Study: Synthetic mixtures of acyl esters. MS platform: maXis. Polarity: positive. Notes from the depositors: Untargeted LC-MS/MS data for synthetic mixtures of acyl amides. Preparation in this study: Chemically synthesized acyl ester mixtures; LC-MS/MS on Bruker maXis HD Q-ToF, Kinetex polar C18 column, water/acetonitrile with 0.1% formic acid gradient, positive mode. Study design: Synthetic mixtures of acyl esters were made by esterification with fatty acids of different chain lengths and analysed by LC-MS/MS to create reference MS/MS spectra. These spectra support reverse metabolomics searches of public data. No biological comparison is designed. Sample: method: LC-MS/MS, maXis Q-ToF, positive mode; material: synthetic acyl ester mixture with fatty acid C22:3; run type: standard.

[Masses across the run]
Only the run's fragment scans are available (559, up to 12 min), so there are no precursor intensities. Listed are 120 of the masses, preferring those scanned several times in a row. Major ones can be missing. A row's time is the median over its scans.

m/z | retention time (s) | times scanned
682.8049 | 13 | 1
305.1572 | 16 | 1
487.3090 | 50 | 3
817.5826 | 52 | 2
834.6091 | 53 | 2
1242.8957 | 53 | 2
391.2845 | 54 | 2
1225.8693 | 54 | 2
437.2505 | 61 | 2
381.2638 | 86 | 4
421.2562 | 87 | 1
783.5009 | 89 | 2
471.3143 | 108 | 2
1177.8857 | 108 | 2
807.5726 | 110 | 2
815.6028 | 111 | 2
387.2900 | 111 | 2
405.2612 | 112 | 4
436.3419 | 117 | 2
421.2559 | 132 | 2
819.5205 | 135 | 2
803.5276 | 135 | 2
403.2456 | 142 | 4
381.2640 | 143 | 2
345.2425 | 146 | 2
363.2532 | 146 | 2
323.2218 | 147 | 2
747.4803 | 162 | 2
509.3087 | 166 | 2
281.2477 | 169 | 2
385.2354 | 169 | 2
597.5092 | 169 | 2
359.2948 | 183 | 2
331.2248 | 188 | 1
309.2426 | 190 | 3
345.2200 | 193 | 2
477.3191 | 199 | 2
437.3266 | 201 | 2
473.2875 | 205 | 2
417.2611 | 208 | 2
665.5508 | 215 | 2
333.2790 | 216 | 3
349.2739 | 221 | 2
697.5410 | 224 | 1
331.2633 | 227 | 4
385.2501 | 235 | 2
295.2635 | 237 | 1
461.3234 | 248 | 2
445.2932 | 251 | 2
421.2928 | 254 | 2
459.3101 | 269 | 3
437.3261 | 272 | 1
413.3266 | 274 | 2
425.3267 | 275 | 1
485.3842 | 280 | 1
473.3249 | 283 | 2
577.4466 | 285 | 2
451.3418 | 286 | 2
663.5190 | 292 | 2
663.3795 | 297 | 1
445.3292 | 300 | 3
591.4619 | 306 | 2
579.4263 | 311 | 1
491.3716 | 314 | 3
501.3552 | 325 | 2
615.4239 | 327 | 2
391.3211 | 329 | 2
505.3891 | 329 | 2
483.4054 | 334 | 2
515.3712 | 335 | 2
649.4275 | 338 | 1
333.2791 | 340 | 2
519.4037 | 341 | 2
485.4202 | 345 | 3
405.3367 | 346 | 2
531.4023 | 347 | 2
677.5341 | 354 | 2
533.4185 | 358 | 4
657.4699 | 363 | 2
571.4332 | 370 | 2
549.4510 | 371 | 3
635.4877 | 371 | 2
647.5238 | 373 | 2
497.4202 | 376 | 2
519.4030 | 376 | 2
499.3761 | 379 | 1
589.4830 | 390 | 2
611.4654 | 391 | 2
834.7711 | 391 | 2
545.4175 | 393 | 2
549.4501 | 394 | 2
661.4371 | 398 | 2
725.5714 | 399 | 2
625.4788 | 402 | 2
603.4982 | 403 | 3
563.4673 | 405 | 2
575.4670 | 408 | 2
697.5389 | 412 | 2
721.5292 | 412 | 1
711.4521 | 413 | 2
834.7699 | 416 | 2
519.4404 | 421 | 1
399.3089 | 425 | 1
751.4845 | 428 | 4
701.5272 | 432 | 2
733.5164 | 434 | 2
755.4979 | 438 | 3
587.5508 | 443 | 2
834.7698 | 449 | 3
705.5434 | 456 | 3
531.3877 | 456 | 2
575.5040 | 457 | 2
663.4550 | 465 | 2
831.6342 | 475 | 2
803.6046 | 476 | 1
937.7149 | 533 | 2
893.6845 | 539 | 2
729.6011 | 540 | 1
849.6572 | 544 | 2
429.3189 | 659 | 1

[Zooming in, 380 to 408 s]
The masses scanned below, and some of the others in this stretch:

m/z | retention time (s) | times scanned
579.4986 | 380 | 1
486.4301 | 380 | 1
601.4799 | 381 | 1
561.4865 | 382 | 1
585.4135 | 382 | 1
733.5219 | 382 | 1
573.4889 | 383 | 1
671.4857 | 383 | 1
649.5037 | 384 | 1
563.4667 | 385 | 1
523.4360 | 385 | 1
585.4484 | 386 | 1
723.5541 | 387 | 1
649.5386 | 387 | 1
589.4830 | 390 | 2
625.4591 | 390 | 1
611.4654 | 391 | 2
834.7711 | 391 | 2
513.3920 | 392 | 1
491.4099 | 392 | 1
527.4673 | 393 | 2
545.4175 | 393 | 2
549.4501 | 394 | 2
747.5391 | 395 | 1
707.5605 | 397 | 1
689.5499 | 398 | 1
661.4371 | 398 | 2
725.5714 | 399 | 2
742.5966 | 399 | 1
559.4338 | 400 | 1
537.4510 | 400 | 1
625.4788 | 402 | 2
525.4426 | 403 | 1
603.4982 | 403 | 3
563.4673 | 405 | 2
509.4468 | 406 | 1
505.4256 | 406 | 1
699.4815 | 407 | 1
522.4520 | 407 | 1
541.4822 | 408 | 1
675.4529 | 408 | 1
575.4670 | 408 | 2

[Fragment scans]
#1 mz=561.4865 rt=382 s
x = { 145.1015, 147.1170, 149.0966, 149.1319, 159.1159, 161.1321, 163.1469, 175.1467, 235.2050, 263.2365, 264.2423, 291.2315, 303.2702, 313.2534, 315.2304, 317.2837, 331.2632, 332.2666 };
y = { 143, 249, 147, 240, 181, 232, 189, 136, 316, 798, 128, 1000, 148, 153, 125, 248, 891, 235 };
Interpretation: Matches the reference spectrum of *OC(CCCCCCCCCCCC)C(=O)O with * = one 22:3 acyl chain: C36H64O4, ion [M+H]+. The chain is known only by its carbons and double bonds.
Peak assignments: 149.0966 C10H13O+; 235.2050 C16H27O+; 263.2365 C18H31O+; 291.2315 C19H31O2+; 317.2837 C22H37O+; 331.2632 C22H35O2+

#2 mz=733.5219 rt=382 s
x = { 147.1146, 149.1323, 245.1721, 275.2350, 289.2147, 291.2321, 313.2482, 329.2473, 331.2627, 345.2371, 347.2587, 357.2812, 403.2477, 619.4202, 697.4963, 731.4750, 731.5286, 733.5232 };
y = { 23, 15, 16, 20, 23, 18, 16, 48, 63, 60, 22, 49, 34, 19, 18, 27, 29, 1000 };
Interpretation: No annotation.

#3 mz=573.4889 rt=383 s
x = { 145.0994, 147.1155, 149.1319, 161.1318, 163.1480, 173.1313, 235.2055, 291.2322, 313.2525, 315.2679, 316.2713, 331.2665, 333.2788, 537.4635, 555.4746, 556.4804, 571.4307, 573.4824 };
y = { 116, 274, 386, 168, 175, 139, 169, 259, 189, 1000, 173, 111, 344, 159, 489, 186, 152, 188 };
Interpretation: Composition C37H65O4+; not identified further. Confidence 0.99. Class: Fatty Acyls.
Peak assignments: 173.1313 C13H17+; 235.2055 C16H27O+; 291.2322 C19H31O2+; 313.2525 C22H33O+; 315.2679 C22H35O+; 333.2788 C22H37O2+; 573.4824 precursor

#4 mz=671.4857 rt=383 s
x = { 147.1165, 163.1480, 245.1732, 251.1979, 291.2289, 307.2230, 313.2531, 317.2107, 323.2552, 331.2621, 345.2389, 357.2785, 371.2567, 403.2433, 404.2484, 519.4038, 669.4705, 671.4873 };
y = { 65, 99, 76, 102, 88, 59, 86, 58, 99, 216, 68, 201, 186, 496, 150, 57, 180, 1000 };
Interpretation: Unknown.

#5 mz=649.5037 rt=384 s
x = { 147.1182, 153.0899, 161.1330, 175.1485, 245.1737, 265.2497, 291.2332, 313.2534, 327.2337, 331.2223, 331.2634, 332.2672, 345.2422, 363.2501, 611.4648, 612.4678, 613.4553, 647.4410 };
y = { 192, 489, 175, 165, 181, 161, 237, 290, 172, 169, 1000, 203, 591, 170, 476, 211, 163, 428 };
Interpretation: Unassigned.

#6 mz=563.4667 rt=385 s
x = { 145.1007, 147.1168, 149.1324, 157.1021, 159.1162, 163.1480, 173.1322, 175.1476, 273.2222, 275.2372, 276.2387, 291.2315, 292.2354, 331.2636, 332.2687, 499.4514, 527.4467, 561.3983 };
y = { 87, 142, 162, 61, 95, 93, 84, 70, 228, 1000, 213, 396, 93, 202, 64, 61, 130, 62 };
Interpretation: Best ion formula, uncertain: C35H63O5+. Confidence 0.67.
Peak assignments: 173.1322 C13H17+; 175.1476 C13H19+; 275.2372 C19H31O+; 291.2315 C19H31O2+; 331.2636 C22H35O2+; 499.4514 C34H59O2+; 527.4467 C35H59O3+

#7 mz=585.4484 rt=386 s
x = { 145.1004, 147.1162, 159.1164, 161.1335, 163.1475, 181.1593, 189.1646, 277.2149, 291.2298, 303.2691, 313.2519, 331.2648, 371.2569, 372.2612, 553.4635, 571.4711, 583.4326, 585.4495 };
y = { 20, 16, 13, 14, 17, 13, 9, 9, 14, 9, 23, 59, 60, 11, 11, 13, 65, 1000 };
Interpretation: Unknown.

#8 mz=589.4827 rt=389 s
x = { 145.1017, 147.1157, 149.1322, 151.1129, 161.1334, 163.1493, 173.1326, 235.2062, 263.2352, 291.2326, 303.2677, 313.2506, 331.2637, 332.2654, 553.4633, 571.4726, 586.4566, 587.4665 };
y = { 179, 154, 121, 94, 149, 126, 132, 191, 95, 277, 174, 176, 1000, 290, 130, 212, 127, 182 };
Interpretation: Best ion formula, uncertain: C37H65O5+.
Peak assignments: 173.1326 C13H17+; 235.2062 C16H27O+; 303.2677 C21H35O+; 331.2637 C22H35O2+; 571.4726 C37H63O4+

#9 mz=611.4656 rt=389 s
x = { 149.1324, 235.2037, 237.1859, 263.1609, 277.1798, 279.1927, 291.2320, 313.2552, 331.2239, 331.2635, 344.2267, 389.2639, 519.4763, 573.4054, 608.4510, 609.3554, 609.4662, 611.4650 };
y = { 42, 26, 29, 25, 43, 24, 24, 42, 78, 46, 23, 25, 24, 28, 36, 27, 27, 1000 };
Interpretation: Best ion formula, uncertain: C37H64NaO5+.
Peak assignments: 235.2037 C14H28NaO+; 263.1609 C14H24NaO3+; 277.1798 C17H25O3+; 279.1927 C15H28NaO3+; 291.2320 C19H31O2+; 331.2239 C19H32NaO3+; 331.2635 C22H35O2+; 519.4763 C34H63O3+; 611.4650 precursor

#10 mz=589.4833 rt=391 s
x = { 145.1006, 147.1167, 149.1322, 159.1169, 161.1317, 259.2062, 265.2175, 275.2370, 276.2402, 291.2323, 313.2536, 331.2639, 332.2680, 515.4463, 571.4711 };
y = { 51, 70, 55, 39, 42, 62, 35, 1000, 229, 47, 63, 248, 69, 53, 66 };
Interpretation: Best ion formula, uncertain: C37H65O5+.
Peak assignments: 259.2062 C18H27O+; 275.2370 C19H31O+; 291.2323 C19H31O2+; 515.4463 C34H59O3+; 571.4711 C37H63O4+

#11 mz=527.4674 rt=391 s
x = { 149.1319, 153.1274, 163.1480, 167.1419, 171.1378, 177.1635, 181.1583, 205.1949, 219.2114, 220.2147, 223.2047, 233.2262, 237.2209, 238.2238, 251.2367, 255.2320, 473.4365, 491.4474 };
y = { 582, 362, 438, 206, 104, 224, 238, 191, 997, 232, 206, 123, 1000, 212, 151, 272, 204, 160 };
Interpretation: Likely formula C32H62O5 ([M+H]+, ion C32H63O5+). Confidence 0.77.
Peak assignments: 153.1274 C10H17O+; 167.1419 C11H19O+; 171.1378 C10H19O2+; 177.1635 C13H21+; 181.1583 C12H21O+; 205.1949 C15H25+; 219.2114 C16H27+; 223.2047 C15H27O+; 233.2262 C17H29+; 237.2209 C16H29O+; 251.2367 C17H31O+; 255.2320 C16H31O2+

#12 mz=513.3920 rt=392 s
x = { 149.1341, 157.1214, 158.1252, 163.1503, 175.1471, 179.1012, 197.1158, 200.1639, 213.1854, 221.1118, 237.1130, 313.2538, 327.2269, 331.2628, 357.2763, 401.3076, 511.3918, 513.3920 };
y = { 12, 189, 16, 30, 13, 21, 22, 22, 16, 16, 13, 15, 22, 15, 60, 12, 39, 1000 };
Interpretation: [M+Na]+ of C31H54O4; probably CCC=CCC=CCC=CCCCCCCCCCCCC(=O)OC(CCCCCC)CC(=O)O or a near isomer. Confidence 0.89. Class: Fatty Acyls. This ion alone may not settle the call.
Peak assignments: 157.1214 C9H17O2+; 175.1471 C13H19+; 213.1854 C13H25O2+; 331.2628 C22H35O2+; 357.2763 C22H38NaO2+; 513.3920 precursor

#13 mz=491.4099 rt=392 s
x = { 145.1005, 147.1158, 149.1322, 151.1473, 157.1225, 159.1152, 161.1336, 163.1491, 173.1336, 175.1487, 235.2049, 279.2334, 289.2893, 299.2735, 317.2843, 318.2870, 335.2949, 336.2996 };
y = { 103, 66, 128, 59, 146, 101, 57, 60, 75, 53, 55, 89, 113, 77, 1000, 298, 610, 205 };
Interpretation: Comes out with scan 12, and together they fit one molecule, C31H54O4, as [M+Na]+ there and [M+H]+ here. The ion is then C31H55O4+.
Peak assignments: 151.1473 C11H19+; 157.1225 C9H17O2+; 175.1487 C13H19+; 235.2049 C16H27O+; 289.2893 C21H37+; 299.2735 C22H35+; 317.2843 C22H37O+; 335.2949 C22H39O2+

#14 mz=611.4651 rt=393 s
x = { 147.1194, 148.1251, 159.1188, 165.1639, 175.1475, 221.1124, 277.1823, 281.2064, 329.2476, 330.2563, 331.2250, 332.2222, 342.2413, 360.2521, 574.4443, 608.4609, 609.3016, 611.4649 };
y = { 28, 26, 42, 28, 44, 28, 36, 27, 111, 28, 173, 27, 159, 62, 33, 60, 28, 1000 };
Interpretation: Composition C37H64NaO5+; not identified further. This ion alone may not settle the call.

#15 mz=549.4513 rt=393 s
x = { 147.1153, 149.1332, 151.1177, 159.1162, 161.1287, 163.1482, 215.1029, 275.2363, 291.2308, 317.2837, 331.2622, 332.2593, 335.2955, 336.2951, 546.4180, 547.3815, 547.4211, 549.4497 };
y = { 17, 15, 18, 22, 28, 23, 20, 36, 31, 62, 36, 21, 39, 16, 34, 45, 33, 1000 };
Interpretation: Appears at about the same time as scan 11, and the two masses fit one molecule, C32H62O5, as [M+H]+ there and [M+Na]+ here. Going by this scan only: Best ion formula, uncertain: C34H61O5+.

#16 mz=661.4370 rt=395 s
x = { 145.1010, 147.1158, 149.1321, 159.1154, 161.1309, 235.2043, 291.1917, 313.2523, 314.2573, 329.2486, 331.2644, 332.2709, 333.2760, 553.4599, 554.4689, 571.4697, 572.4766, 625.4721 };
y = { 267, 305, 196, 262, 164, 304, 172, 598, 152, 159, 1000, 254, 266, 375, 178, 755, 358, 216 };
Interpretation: Unassigned.

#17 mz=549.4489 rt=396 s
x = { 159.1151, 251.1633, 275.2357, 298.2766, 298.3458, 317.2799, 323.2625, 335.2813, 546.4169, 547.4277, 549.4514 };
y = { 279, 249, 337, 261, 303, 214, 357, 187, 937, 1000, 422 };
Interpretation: Appears at about the same time as scan 11, and together they fit one molecule, C32H62O5, as [M+H]+ there and [M+Na]+ here. The ion is then C32H62NaO5+.

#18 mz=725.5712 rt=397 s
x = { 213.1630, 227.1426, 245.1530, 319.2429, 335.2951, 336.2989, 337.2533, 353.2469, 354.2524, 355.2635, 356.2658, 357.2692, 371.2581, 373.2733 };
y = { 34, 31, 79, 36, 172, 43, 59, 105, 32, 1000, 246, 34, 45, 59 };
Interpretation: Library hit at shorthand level: *OC1CCC2(C)C(C1)CC(O)C1C2CC(O)C2(C)C(C(C)CCC(=O)O)CCC12 with * = one 22:3 acyl chain | C46H76O6 | [M+H]+.
Peak assignments: 213.1630 C16H21+; 227.1426 C16H19O+; 245.1530 C16H21O2+; 353.2469 C24H33O2+; 355.2635 C24H35O2+; 371.2581 C24H35O3+; 373.2733 C24H37O3+

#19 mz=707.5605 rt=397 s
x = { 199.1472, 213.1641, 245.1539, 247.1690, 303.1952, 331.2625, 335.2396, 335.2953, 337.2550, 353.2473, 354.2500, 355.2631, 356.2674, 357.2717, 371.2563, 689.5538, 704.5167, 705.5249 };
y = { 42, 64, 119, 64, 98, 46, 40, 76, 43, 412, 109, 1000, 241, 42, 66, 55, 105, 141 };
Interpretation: Comes out with scan 18, and together they fit one molecule, C46H76O6, as [M+H]+ there and [M+H-H2O]+ here. So this ion is probably C46H75O5+.
Peak assignments: 199.1472 C15H19+; 213.1641 C16H21+; 245.1539 C16H21O2+; 247.1690 C16H23O2+; 303.1952 C19H27O3+; 331.2625 C22H35O2+; 353.2473 C24H33O2+; 355.2631 C24H35O2+

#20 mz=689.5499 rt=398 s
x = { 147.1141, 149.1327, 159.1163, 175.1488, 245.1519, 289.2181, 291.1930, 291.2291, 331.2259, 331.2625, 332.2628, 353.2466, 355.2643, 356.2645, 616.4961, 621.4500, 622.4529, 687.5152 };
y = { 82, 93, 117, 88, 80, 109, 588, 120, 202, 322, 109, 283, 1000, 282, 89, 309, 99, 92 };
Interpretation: Best ion formula, uncertain: C46H73O4+.

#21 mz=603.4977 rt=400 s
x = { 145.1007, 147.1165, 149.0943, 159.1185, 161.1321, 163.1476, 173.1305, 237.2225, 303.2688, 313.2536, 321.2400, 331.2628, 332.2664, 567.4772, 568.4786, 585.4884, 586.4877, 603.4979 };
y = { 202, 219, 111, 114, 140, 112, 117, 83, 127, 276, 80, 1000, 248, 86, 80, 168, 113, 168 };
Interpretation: Best ion formula, uncertain: C38H67O5+. Confidence 0.54.
Peak assignments: 303.2688 C21H35O+; 331.2628 C22H35O2+; 567.4772 C38H63O3+; 585.4884 C38H65O4+; 603.4979 precursor

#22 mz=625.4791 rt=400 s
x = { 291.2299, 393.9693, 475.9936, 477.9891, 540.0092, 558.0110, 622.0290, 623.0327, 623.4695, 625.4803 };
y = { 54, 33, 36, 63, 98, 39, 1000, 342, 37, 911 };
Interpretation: Best ion formula, uncertain: C38H66NaO5+. This ion alone may not settle the call. Much of the strong signal is not assigned to this ion.

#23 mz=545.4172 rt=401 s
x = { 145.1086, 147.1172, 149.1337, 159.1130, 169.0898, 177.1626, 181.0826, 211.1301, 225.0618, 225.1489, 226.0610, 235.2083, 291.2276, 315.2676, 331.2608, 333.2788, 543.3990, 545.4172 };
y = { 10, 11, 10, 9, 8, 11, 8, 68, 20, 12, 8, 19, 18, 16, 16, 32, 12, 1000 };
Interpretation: No confident match or formula.

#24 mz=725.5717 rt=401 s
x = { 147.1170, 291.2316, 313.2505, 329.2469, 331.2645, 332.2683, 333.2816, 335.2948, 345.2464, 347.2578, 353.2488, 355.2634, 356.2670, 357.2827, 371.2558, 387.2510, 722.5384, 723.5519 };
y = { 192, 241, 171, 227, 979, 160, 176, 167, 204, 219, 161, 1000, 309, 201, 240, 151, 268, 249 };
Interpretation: Composition C46H77O6+; not identified further.

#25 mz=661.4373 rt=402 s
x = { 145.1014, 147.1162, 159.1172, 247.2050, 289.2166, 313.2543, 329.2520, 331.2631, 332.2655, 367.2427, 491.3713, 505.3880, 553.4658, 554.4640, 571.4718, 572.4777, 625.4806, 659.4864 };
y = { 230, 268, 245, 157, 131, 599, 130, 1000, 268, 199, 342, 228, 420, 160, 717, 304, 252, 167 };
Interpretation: Unknown.

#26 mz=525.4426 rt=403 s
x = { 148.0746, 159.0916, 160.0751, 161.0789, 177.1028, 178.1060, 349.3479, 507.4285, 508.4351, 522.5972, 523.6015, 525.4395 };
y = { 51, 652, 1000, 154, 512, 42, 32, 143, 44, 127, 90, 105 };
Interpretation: FA 24:1 amide of serotonin, C34H56N2O2, [M+H]+ (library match). (N-acyl amide).
Peak assignments: 148.0746 C9H10NO+; 159.0916 C10H11N2+; 160.0751 C10H10NO+; 177.1028 C10H13N2O+; 525.4395 precursor

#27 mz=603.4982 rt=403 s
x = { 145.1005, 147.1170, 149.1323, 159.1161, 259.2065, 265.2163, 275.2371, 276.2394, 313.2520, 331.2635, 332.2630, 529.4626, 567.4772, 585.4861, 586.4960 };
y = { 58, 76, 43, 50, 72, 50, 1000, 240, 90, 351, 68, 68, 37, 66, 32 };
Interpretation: Likely formula C38H66O5 ([M+H]+, ion C38H67O5+). Confidence 0.76.
Peak assignments: 265.2163 C17H29O2+; 275.2371 C19H31O+; 313.2520 C22H33O+; 331.2635 C22H35O2+; 585.4861 C38H65O4+

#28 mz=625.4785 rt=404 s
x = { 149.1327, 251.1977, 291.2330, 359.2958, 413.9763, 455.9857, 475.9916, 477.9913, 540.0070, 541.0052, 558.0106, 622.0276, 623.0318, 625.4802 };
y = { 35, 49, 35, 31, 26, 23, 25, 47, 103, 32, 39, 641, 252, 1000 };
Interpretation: Comes out with scan 27, and together they fit one molecule, C38H66O5, as [M+H]+ there and [M+Na]+ here. So this ion is probably C38H66NaO5+.

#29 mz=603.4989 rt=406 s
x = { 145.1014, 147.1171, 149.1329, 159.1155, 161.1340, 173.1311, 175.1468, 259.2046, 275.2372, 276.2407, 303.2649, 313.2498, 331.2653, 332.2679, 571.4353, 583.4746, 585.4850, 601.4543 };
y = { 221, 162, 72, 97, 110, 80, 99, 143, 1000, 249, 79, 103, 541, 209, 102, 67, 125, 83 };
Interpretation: No annotation.

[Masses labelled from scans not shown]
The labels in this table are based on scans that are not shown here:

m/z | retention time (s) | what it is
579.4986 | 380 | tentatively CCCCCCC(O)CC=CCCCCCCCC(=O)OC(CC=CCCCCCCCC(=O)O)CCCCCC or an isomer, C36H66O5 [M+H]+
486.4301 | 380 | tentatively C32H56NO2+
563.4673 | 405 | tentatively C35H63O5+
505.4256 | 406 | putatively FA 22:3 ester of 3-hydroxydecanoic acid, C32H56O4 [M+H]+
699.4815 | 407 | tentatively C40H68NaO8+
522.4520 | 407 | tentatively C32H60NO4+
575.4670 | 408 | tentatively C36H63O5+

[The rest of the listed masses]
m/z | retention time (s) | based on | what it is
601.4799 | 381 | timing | probably [M+Na]+ of the molecule that gives 579.4986 (C36H66O5)
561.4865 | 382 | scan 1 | probably C36H64O4 [M+H]+
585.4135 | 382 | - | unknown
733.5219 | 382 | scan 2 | unknown
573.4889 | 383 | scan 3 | C37H65O4+
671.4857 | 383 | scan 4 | unknown
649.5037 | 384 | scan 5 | unknown
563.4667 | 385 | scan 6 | tentatively C35H63O5+
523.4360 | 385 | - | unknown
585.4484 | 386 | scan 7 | unknown
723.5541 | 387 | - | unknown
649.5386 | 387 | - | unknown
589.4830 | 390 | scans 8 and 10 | tentatively C37H65O5+
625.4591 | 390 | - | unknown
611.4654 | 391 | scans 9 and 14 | tentatively C37H64NaO5+
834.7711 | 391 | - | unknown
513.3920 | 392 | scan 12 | likely CCC=CCC=CCC=CCCCCCCCCCCCC(=O)OC(CCCCCC)CC(=O)O or an isomer, C31H54O4 [M+Na]+
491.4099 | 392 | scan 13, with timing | probably [M+H]+ of the molecule that gives 513.3920 (C31H54O4)
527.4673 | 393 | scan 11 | probably C32H62O5 [M+H]+
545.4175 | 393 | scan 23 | unknown
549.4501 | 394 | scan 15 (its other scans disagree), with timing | tentatively C34H61O5+, though it may just be [M+Na]+ of the molecule that gives 527.4673 (C32H62O5)
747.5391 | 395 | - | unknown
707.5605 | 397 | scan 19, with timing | probably [M+H-H2O]+ of the molecule that gives 725.5714 (C46H76O6)
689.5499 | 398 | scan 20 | tentatively C46H73O4+
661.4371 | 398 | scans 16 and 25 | unknown
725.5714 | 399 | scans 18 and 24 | probably C46H76O6 [M+H]+
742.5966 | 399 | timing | probably [M+NH4]+ of the molecule that gives 725.5714 (C46H76O6)
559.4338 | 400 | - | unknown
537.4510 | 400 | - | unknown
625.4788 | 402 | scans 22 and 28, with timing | probably [M+Na]+ of the molecule that gives 603.4982 (C38H66O5)
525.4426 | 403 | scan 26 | putatively FA 24:1 amide of serotonin, C34H56N2O2 [M+H]+
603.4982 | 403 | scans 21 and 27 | probably C38H66O5 [M+H]+
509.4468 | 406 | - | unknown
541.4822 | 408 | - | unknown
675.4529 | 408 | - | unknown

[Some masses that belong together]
- At 380 s, 2 masses probably come from one molecule, tentatively CCCCCCC(O)CC=CCCCCCCCC(=O)OC(CC=CCCCCCCCC(=O)O)CCCCCC or an isomer (C36H66O5): 579.4986 [M+H]+ and 601.4799 [M+Na]+.
- At 392 s, 2 masses probably come from one molecule, likely CCC=CCC=CCC=CCCCCCCCCCCCC(=O)OC(CCCCCC)CC(=O)O or an isomer (C31H54O4): 513.3920 [M+Na]+ and 491.4099 [M+H]+.
- At 399 s, 3 masses probably come from one molecule, C46H76O6: 725.5714 [M+H]+, 742.5966 [M+NH4]+ and 707.5605 [M+H-H2O]+.
- At 403 s, 2 masses probably come from one molecule, C38H66O5: 603.4982 [M+H]+ and 625.4788 [M+Na]+.